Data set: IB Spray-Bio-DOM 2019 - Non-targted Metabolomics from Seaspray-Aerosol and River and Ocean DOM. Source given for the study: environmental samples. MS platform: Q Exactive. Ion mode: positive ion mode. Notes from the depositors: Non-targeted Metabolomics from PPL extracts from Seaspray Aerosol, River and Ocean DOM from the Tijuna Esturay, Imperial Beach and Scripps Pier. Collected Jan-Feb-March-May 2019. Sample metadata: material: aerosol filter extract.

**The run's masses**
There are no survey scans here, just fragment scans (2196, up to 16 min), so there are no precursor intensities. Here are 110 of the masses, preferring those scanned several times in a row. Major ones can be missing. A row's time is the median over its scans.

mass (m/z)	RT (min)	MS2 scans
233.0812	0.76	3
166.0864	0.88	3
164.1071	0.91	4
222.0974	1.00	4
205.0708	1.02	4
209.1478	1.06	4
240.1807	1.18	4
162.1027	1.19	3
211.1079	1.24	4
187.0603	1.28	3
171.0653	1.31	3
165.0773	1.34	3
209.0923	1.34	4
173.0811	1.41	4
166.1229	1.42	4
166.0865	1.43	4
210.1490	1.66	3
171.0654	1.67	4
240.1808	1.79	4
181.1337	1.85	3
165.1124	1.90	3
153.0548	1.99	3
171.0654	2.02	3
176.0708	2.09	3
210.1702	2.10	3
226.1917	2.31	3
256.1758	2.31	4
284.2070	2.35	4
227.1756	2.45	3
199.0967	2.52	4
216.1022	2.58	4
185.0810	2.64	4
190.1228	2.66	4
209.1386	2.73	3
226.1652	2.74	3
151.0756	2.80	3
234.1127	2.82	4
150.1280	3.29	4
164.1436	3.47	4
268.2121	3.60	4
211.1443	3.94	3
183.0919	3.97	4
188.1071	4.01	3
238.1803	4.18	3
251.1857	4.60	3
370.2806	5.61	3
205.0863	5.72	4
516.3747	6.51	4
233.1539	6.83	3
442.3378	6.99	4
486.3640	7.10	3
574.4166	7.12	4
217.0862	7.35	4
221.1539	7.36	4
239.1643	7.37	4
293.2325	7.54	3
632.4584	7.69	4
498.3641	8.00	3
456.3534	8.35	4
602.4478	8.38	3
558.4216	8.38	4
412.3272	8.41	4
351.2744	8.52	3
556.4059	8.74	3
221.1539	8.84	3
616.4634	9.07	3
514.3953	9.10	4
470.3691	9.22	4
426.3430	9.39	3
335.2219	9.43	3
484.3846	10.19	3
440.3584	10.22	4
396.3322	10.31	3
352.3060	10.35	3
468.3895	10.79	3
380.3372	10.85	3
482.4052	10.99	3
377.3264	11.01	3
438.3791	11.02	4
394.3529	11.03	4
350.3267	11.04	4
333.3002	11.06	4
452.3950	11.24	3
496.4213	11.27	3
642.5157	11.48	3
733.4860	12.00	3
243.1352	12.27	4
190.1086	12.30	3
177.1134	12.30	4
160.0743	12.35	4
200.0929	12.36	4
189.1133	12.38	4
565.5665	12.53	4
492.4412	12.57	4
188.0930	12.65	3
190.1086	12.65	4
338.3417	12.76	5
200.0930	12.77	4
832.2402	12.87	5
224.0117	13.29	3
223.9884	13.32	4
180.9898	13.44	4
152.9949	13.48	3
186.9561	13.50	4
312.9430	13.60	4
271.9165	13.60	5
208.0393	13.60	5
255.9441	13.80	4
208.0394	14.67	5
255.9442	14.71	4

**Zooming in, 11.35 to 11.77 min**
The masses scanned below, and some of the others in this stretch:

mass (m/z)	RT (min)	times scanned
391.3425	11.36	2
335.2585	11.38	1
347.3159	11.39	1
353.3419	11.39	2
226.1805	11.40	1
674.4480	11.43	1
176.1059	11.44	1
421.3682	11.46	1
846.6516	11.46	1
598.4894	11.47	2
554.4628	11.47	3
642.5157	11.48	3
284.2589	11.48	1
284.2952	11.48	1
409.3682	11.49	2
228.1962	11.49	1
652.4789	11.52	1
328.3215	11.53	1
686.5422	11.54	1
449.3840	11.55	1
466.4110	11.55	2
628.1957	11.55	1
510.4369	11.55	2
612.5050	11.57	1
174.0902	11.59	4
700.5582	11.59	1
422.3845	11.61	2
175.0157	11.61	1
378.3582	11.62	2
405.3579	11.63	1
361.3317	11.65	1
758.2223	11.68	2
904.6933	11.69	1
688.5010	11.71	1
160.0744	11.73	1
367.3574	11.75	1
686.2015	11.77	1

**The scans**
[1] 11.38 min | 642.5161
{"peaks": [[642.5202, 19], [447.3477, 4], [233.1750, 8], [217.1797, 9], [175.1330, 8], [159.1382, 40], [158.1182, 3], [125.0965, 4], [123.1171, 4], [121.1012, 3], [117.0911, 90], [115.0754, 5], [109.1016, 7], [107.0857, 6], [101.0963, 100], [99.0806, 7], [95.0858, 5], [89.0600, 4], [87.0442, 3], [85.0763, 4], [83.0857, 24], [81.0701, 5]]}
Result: Ion C33H72NO10+, likely [M+NH4]+ of C33H68O10; structure open.
Assigned peaks: 81.0701: C6H9+ | 83.0857: C6H11+ | 89.0600: C4H9O2+ | 95.0858: C7H11+ | 99.0806: C6H11O+ | 101.0963: C6H13O+ | 107.0857: C8H11+ | 109.1016: C8H13+ | 115.0754: C6H11O2+ | 117.0911: C6H13O2+ | 159.1382: C9H19O2+ | 175.1330: C9H19O3+ | 217.1797: C12H25O3+ | 233.1750: C12H25O4+ | 642.5202: precursor

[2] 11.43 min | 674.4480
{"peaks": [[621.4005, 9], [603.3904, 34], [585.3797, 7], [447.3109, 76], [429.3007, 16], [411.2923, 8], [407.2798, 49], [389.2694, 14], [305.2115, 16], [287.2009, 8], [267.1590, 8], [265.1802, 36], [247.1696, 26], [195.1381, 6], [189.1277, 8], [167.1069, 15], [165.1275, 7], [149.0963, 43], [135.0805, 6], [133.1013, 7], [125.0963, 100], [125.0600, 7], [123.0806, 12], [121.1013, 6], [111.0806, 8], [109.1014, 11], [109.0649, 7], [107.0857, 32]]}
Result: [M+NH4]+ of C35H60O11; a weak lead is Monensin B, COC(C(C)C(=O)O)C(C)C1OC2(CCC(C)(C3CCC(C)(C4OC(C5OC(O)(CO)C(C)CC5C)CC4C)O3)O2)CC(O)C1C or something close to it.
Assigned peaks: 107.0857: C8H11+ | 109.0649: C7H9O+ | 109.1014: C8H13+ | 111.0806: C7H11O+ | 121.1013: C9H13+ | 123.0806: C8H11O+ | 125.0600: C7H9O2+ | 125.0963: C8H13O+ | 133.1013: C10H13+ | 135.0805: C9H11O+ | 149.0963: C10H13O+ | 165.1275: C11H17O+ | 167.1069: C10H15O2+ | 189.1277: C13H17O+ | 195.1381: C12H19O2+ | 247.1696: C16H23O2+ | 265.1802: C16H25O3+ | 267.1590: C15H23O4+ | 287.2009: C19H27O2+ | 305.2115: C19H29O3+ | 407.2798: C24H39O5+ | 585.3797: C35H53O7+ | 603.3904: C35H55O8+ | 621.4005: C35H57O9+ (loss of 2 H2O + NH3)
Ranked candidates for C35H60O11 [M+NH4]+: 0.42 Monensin B, COC(C(C)C(=O)O)C(C)C1OC2(CCC(C)(C3CCC(C)(C4OC(C5OC(O)(CO)C(C)CC5C)CC4C)O3)O2)CC(O)C1C | 0.05 CCC1(C2OC(C3OC(O)(CO)C(C)CC3C)CC2C)CCC(C2(C)CCC3(CC(O)C(C)C(C(C)C(O)C(C)C(=O)O)O3)O2)O1 | 0.53 something else

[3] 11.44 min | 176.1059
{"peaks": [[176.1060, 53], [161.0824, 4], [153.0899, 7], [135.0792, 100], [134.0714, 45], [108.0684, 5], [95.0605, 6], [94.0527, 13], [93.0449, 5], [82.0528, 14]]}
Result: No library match. No formula scored well. Low-mass fragments fit 134.0714 C7H8N3+.

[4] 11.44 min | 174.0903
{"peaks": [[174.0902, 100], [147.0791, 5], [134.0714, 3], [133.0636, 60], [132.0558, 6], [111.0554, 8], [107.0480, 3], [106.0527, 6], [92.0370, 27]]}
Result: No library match. No formula scored well. Low-mass fragments fit 132.0558 C7H6N3+.

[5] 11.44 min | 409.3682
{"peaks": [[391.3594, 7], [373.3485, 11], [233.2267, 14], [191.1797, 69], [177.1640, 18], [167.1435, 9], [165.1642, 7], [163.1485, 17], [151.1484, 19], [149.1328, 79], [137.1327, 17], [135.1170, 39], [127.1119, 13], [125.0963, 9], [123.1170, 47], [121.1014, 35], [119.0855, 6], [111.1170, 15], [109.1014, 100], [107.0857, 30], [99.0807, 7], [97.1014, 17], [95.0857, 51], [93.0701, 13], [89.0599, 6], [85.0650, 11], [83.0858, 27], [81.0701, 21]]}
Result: Composition C26H49O3+; not identified further.
Assigned peaks: 81.0701: C6H9+ | 83.0858: C6H11+ | 85.0650: C5H9O+ | 93.0701: C7H9+ | 95.0857: C7H11+ | 97.1014: C7H13+ | 99.0807: C6H11O+ | 107.0857: C8H11+ | 109.1014: C8H13+ | 111.1170: C8H15+ | 119.0855: C9H11+ | 121.1014: C9H13+ | 123.1170: C9H15+ | 125.0963: C8H13O+ | 127.1119: C8H15O+ | 135.1170: C10H15+ | 137.1327: C10H17+ | 149.1328: C11H17+ | 151.1484: C11H19+ | 163.1485: C12H19+ | 165.1642: C12H21+ | 167.1435: C11H19O+ | 177.1640: C13H21+ | 191.1797: C14H23+ | 233.2267: C17H29+

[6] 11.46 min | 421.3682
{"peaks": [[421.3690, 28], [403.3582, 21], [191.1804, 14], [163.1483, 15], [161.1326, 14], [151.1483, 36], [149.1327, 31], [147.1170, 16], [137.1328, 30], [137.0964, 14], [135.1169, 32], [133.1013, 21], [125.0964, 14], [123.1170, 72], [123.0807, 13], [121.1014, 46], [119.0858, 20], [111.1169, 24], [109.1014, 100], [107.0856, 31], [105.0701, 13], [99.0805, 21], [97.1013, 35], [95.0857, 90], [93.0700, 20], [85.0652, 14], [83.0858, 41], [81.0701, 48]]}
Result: Composition C27H49O3+; not identified further.
Assigned peaks: 81.0701: C6H9+ | 83.0858: C6H11+ | 85.0652: C5H9O+ | 93.0700: C7H9+ | 95.0857: C7H11+ | 97.1013: C7H13+ | 99.0805: C6H11O+ | 105.0701: C8H9+ | 107.0856: C8H11+ | 109.1014: C8H13+ | 111.1169: C8H15+ | 119.0858: C9H11+ | 121.1014: C9H13+ | 123.0807: C8H11O+ | 123.1170: C9H15+ | 125.0964: C8H13O+ | 133.1013: C10H13+ | 135.1169: C10H15+ | 137.0964: C9H13O+ | 137.1328: C10H17+ | 147.1170: C11H15+ | 149.1327: C11H17+ | 151.1483: C11H19+ | 161.1326: C12H17+ | 163.1483: C12H19+ | 191.1804: C14H23+ | 403.3582: C27H47O2+ (loss of H2O) | 421.3690: precursor

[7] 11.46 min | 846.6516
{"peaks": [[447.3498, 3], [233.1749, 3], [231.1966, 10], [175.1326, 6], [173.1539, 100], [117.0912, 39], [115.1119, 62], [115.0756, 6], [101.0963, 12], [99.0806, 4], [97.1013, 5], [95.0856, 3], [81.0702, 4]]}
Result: Ion C43H92NO14+, likely [M+NH4]+ of C43H88O14; structure open. Class: Organooxygen compounds.
Assigned peaks: 97.1013: C7H13+ | 101.0963: C6H13O+ | 115.0756: C6H11O2+ | 115.1119: C7H15O+ | 117.0912: C6H13O2+ | 173.1539: C10H21O2+ | 175.1326: C9H19O3+ | 231.1966: C13H27O3+
Ranked candidates for C43H88O14 [M+NH4]+: 0.17 CCCCOCC(C)OCC(C)OCC(C)OCC(C)OCC(C)OCC(C)OCC(C)OCC(C)OCC(C)OCC(C)OCC(C)OCC(C)OCC(C)O (in silico) | 0.09 CCCCOC(C)COC(C)COC(C)COC(C)COC(C)COC(C)COC(C)COC(C)COC(C)COC(C)COC(C)COC(C)COC(C)CO | 0.74 something else

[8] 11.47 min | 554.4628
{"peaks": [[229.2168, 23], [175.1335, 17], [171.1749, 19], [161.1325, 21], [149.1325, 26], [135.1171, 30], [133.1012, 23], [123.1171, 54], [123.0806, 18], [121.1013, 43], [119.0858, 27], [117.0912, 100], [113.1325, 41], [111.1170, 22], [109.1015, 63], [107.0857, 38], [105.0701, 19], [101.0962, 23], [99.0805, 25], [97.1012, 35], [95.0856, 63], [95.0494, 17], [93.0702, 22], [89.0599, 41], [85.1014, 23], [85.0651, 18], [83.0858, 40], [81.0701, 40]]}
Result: Ion C29H64NO8+, likely [M+NH4]+ of C29H60O8; structure open. Class: Organooxygen compounds. This scan alone may not settle the call.
Assigned peaks: 81.0701: C6H9+ | 83.0858: C6H11+ | 85.0651: C5H9O+ | 85.1014: C6H13+ | 93.0702: C7H9+ | 95.0494: C6H7O+ | 95.0856: C7H11+ | 97.1012: C7H13+ | 99.0805: C6H11O+ | 101.0962: C6H13O+ | 105.0701: C8H9+ | 107.0857: C8H11+ | 109.1015: C8H13+ | 111.1170: C8H15+ | 113.1325: C8H17+ | 117.0912: C6H13O2+ | 119.0858: C9H11+ | 121.1013: C9H13+ | 123.0806: C8H11O+ | 123.1171: C9H15+ | 133.1012: C10H13+ | 135.1171: C10H15+ | 149.1325: C11H17+ | 161.1325: C12H17+ | 171.1749: C11H23O+ | 175.1335: C9H19O3+ | 229.2168: C14H29O2+
Ranked candidates for C29H60O8 [M+NH4]+: 0.11 CCCCCCCCOCC(C)OCC(C)OCC(C)OCC(C)OCC(C)OCC(C)OCC(C)O (in silico) | 0.89 something else

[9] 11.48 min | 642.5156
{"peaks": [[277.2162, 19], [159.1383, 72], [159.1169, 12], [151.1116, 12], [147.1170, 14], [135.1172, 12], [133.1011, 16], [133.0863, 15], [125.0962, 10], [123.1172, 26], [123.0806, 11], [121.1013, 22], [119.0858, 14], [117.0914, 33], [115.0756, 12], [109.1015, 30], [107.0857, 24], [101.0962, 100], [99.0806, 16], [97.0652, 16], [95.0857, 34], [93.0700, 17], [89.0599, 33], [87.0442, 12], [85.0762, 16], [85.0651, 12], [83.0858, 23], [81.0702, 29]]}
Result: Ion C33H72NO10+, likely [M+NH4]+ of C33H68O10; structure open.
Assigned peaks: 81.0702: C6H9+ | 83.0858: C6H11+ | 85.0651: C5H9O+ | 87.0442: C4H7O2+ | 89.0599: C4H9O2+ | 93.0700: C7H9+ | 95.0857: C7H11+ | 97.0652: C6H9O+ | 99.0806: C6H11O+ | 101.0962: C6H13O+ | 107.0857: C8H11+ | 109.1015: C8H13+ | 115.0756: C6H11O2+ | 117.0914: C6H13O2+ | 119.0858: C9H11+ | 121.1013: C9H13+ | 123.0806: C8H11O+ | 123.1172: C9H15+ | 125.0962: C8H13O+ | 133.0863: C6H13O3+ | 133.1011: C10H13+ | 135.1172: C10H15+ | 147.1170: C11H15+ | 151.1116: C10H15O+ | 159.1169: C12H15+ | 159.1383: C9H19O2+ | 277.2162: C18H29O2+

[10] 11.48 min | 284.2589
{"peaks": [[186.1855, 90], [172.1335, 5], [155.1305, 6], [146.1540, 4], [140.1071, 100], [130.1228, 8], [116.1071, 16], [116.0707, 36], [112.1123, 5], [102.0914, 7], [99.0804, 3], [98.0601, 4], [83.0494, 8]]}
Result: Ion C17H34NO2+, likely [M+H]+ of C17H33NO2; structure open.
Assigned peaks: 83.0494: C5H7O+ | 102.0914: C5H12NO+ | 112.1123: C7H14N+ | 116.0707: C5H10NO2+ | 116.1071: C6H14NO+ | 130.1228: C7H16NO+ | 140.1071: C8H14NO+ | 146.1540: C8H20NO+ | 172.1335: C9H18NO2+ | 186.1855: C11H24NO+ (loss of C6H10O)
Ranked candidates for C17H33NO2 [M+H]+: 0.45 2,2,6,6-tetramethyl-1-octoxypiperidin-4-one, CCCCCCCCON1C(C)(C)CC(=O)CC1(C)C | 0.03 2,2,6,6-tetramethyl-1-octan-2-yloxypiperidin-4-one, CCCCCCC(C)ON1C(C)(C)CC(=O)CC1(C)C | 0.52 something else

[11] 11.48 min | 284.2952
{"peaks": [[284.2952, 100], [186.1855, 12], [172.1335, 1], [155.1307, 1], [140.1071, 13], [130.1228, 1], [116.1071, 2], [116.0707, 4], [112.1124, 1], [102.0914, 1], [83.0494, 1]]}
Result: Ion C18H38NO+, likely [M+H]+ of C18H37NO; structure open.

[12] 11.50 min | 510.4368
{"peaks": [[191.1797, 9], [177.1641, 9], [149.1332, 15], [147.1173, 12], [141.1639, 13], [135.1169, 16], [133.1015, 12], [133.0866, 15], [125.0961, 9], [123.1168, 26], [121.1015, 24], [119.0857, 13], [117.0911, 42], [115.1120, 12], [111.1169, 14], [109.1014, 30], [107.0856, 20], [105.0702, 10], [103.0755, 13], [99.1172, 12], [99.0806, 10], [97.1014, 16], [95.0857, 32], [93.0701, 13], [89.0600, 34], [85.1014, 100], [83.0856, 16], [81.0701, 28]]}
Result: Ion C27H60NO7+, likely [M+NH4]+ of C27H56O7; structure open. Class: Organooxygen compounds. This scan alone may not settle the call.
Assigned peaks: 81.0701: C6H9+ | 83.0856: C6H11+ | 85.1014: C6H13+ | 93.0701: C7H9+ | 95.0857: C7H11+ | 97.1014: C7H13+ | 99.0806: C6H11O+ | 99.1172: C7H15+ | 103.0755: C5H11O2+ | 105.0702: C8H9+ | 107.0856: C8H11+ | 109.1014: C8H13+ | 111.1169: C8H15+ | 115.1120: C7H15O+ | 117.0911: C6H13O2+ | 119.0857: C9H11+ | 121.1015: C9H13+ | 123.1168: C9H15+ | 125.0961: C8H13O+ | 133.1015: C10H13+ | 135.1169: C10H15+ | 141.1639: C10H21+ | 147.1173: C11H15+ | 149.1332: C11H17+ | 177.1641: C13H21+ | 191.1797: C14H23+
Ranked candidates for C27H56O7 [M+NH4]+: 0.45 CCCCCCCCCCCCCCCOCCOCCOCCOCCOCCOCCO | 0.55 something else

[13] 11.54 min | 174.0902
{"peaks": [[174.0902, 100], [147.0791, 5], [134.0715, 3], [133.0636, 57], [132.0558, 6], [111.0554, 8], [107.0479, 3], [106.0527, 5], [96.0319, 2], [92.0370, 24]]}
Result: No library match. No formula scored well. Low-mass fragments fit 132.0558 C7H6N3+.

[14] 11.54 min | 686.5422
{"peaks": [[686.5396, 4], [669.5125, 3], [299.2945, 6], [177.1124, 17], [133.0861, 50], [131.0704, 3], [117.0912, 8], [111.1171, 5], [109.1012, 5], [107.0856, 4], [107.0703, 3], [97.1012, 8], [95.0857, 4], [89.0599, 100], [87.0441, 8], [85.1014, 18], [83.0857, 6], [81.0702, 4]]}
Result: [M+NH4]+ of C35H72O11; a weak lead is CCCCCCCCCCCCCCCOCCOCCOCCOCCOCCOCCOCCOCCOCCOCCO or something close to it. Class: Organooxygen compounds.
Assigned peaks: 83.0857: C6H11+ | 85.1014: C6H13+ | 87.0441: C4H7O2+ | 89.0599: C4H9O2+ | 97.1012: C7H13+ | 109.1012: C8H13+ | 111.1171: C8H15+ | 117.0912: C6H13O2+ | 133.0861: C6H13O3+ | 177.1124: C8H17O4+ | 299.2945: C19H39O2+ | 686.5396: precursor

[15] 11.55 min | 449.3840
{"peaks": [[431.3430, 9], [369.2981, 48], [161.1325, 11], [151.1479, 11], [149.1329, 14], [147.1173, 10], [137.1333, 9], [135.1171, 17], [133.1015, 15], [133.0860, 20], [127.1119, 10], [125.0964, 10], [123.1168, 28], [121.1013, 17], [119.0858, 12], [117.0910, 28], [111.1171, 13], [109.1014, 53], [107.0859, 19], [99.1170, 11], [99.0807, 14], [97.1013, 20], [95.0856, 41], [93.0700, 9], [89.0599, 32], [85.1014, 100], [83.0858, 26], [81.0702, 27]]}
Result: Ion C25H53O6+, likely [M+H]+ of C25H52O6; structure open.
Assigned peaks: 81.0702: C6H9+ | 83.0858: C6H11+ | 85.1014: C6H13+ | 93.0700: C7H9+ | 95.0856: C7H11+ | 97.1013: C7H13+ | 99.0807: C6H11O+ | 99.1170: C7H15+ | 107.0859: C8H11+ | 109.1014: C8H13+ | 111.1171: C8H15+ | 117.0910: C6H13O2+ | 119.0858: C9H11+ | 121.1013: C9H13+ | 123.1168: C9H15+ | 125.0964: C8H13O+ | 127.1119: C8H15O+ | 133.1015: C10H13+ | 135.1171: C10H15+ | 137.1333: C10H17+ | 147.1173: C11H15+ | 149.1329: C11H17+ | 151.1479: C11H19+ | 161.1325: C12H17+
Ranked candidates for C25H52O6 [M+H]+: 0.10 CCCCCCCCCCOCC(C)OCC(C)OCC(C)OCC(C)OCC(C)O (in silico) | 0.09 CCCCCCCCCCOC(C)COC(C)COC(C)COC(C)COC(C)CO | 0.03 CC(C)CCCC(C)CCCC(C)CCOCCOCCOCCOCCOCCO | 0.78 something else

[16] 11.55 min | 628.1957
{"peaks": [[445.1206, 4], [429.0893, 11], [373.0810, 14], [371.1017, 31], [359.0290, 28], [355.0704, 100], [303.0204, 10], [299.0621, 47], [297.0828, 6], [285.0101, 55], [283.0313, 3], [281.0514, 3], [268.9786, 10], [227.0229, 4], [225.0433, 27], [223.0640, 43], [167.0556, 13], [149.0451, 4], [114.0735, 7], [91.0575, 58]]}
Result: Likely siloxane background ion.

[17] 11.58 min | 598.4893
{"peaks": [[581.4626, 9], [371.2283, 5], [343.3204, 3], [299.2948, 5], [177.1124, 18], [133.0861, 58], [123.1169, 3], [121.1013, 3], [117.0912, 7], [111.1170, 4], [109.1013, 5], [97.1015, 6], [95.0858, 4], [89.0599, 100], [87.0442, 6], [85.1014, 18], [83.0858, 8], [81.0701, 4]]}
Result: [M+NH4]+ of C31H64O9; a weak lead is CCCCCCCCCCCCCCCOCCOCCOCCOCCOCCOCCOCCOCCO or something close to it. Class: Organooxygen compounds.
Assigned peaks: 81.0701: C6H9+ | 83.0858: C6H11+ | 85.1014: C6H13+ | 87.0442: C4H7O2+ | 95.0858: C7H11+ | 97.1015: C7H13+ | 109.1013: C8H13+ | 111.1170: C8H15+ | 117.0912: C6H13O2+ | 299.2948: C19H39O2+ | 371.2283: C16H35O9+ | 581.4626: C31H65O9+ (loss of NH3)

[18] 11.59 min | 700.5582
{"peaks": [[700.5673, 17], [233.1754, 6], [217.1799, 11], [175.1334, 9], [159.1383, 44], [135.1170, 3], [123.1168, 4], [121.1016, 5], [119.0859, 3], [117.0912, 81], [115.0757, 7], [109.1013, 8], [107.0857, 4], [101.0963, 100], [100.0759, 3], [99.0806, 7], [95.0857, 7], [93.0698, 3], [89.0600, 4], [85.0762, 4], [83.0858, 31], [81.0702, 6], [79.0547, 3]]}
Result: Ion C36H78NO11+, likely [M+NH4]+ of C36H74O11; structure open. This scan alone may not settle the call.
Assigned peaks: 81.0702: C6H9+ | 83.0858: C6H11+ | 89.0600: C4H9O2+ | 95.0857: C7H11+ | 99.0806: C6H11O+ | 101.0963: C6H13O+ | 107.0857: C8H11+ | 109.1013: C8H13+ | 115.0757: C6H11O2+ | 117.0912: C6H13O2+ | 121.1016: C9H13+ | 159.1383: C9H19O2+ | 175.1334: C9H19O3+ | 217.1799: C12H25O3+ | 233.1754: C12H25O4+
Ranked candidates for C36H74O11 [M+NH4]+: 0.14 CCCCCCCCOCC(C)OCC(C)OCC(C)OCC(C)OCC(C)OCC(C)OCC(C)OCC(C)OCCOCCO (in silico) | 0.86 something else

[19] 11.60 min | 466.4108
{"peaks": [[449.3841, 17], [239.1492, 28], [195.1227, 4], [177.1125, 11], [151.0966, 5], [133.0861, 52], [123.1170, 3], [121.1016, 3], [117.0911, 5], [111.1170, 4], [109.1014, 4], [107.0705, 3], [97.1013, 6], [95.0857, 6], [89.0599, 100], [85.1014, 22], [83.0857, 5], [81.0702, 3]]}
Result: Elutes with scan 15, and together they fit one molecule, C25H52O6, as [M+H]+ there and [M+NH4]+ here. [M+NH4]+ of C25H52O6; a weak lead is CCCCCCCCCCCCCCCOCCOCCOCCOCCOCCO or something close to it. Class: Organooxygen compounds.
Assigned peaks: 83.0857: C6H11+ | 85.1014: C6H13+ | 95.0857: C7H11+ | 97.1013: C7H13+ | 109.1014: C8H13+ | 117.0911: C6H13O2+ | 151.0966: C6H15O4+ | 239.1492: C10H23O6+ | 449.3841: C25H53O6+ (loss of NH3)

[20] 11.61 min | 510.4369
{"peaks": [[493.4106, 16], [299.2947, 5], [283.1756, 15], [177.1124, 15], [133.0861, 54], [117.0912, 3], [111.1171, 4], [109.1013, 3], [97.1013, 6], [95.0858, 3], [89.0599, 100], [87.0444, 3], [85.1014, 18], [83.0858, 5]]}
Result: [M+NH4]+ of C27H56O7; a weak lead is CCCCCCCCCCCCCCCOCCOCCOCCOCCOCCOCCO or something close to it. Class: Organooxygen compounds.
Assigned peaks: 83.0858: C6H11+ | 85.1014: C6H13+ | 97.1013: C7H13+ | 283.1756: C12H27O7+ | 493.4106: C27H57O7+ (loss of NH3)

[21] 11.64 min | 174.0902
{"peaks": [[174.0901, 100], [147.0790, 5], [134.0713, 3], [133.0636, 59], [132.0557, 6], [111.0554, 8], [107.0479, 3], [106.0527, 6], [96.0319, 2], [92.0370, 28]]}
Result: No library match. No formula scored well. Low-mass fragments fit 132.0557 C7H6N3+.

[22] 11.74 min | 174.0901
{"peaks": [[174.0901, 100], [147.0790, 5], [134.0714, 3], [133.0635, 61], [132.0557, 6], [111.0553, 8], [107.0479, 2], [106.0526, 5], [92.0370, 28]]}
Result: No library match. No formula scored well. Low-mass fragments fit 132.0557 C7H6N3+.

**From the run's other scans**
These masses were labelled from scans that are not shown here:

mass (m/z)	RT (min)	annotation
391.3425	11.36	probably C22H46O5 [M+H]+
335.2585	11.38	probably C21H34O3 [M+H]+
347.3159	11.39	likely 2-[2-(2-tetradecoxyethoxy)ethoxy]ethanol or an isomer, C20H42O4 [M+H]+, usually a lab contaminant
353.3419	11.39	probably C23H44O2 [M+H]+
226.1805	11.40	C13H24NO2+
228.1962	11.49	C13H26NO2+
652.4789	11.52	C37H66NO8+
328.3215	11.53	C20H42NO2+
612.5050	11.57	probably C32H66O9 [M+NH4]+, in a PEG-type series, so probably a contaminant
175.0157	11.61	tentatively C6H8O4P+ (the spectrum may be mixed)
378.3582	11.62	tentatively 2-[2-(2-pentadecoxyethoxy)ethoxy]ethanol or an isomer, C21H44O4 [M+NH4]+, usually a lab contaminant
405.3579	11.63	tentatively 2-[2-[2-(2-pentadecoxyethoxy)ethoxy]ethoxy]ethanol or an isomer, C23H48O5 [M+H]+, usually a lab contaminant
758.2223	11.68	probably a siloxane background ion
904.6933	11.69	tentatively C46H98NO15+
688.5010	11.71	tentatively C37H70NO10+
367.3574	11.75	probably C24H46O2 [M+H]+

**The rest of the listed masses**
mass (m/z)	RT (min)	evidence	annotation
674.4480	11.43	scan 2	tentatively Monensin B or an isomer, C35H60O11 [M+NH4]+
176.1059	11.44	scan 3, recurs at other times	unlabelled (perhaps background, or a peak's tail)
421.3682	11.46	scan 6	C27H49O3+
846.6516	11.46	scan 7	probably C43H88O14 [M+NH4]+
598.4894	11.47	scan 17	tentatively CCCCCCCCCCCCCCCOCCOCCOCCOCCOCCOCCOCCOCCO or an isomer, C31H64O9 [M+NH4]+, usually a lab contaminant
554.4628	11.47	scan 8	probably C29H60O8 [M+NH4]+, in a PEG-type series, so probably a contaminant
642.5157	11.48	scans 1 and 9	probably C33H68O10 [M+NH4]+, in a PEG-type series, so probably a contaminant
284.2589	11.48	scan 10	probably C17H33NO2 [M+H]+
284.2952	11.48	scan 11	probably C18H37NO [M+H]+
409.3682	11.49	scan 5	C26H49O3+
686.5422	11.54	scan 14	tentatively CCCCCCCCCCCCCCCOCCOCCOCCOCCOCCOCCOCCOCCOCCOCCO or an isomer, C35H72O11 [M+NH4]+, usually a lab contaminant
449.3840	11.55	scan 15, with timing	probably [M+H]+ of the molecule that gives 466.4110 (tentatively CCCCCCCCCCCCCCCOCCOCCOCCOCCOCCO or an isomer), usually a lab contaminant
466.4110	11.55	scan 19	tentatively CCCCCCCCCCCCCCCOCCOCCOCCOCCOCCO or an isomer, C25H52O6 [M+NH4]+, usually a lab contaminant
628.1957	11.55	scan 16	probably a siloxane background ion
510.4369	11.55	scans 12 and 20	tentatively CCCCCCCCCCCCCCCOCCOCCOCCOCCOCCOCCO or an isomer, C27H56O7 [M+NH4]+, usually a lab contaminant
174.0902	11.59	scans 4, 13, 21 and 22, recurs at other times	unlabelled (perhaps background, or a peak's tail)
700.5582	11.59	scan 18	probably C36H74O11 [M+NH4]+, in a PEG-type series, so probably a contaminant
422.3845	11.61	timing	probably [M+NH4]+ of the molecule that gives 405.3579 (C23H48O5), usually a lab contaminant
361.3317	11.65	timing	probably [M+H]+ of the molecule that gives 378.3582 (tentatively 2-[2-(2-pentadecoxyethoxy)ethoxy]ethanol or an isomer), usually a lab contaminant
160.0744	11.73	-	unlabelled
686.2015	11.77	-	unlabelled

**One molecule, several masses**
- At 11.55 min, 2 masses probably come from one molecule, tentatively CCCCCCCCCCCCCCCOCCOCCOCCOCCOCCO or an isomer (C25H52O6), usually a lab contaminant: 466.4110 [M+NH4]+ and 449.3840 [M+H]+.
- At 11.62 min, 2 masses probably come from one molecule, tentatively 2-[2-(2-pentadecoxyethoxy)ethoxy]ethanol or an isomer (C21H44O4), usually a lab contaminant: 378.3582 [M+NH4]+ and 361.3317 [M+H]+.
- At 11.63 min, 2 masses probably come from one molecule, tentatively 2-[2-[2-(2-pentadecoxyethoxy)ethoxy]ethoxy]ethanol or an isomer (C23H48O5), usually a lab contaminant: 405.3579 [M+H]+ and 422.3845 [M+NH4]+.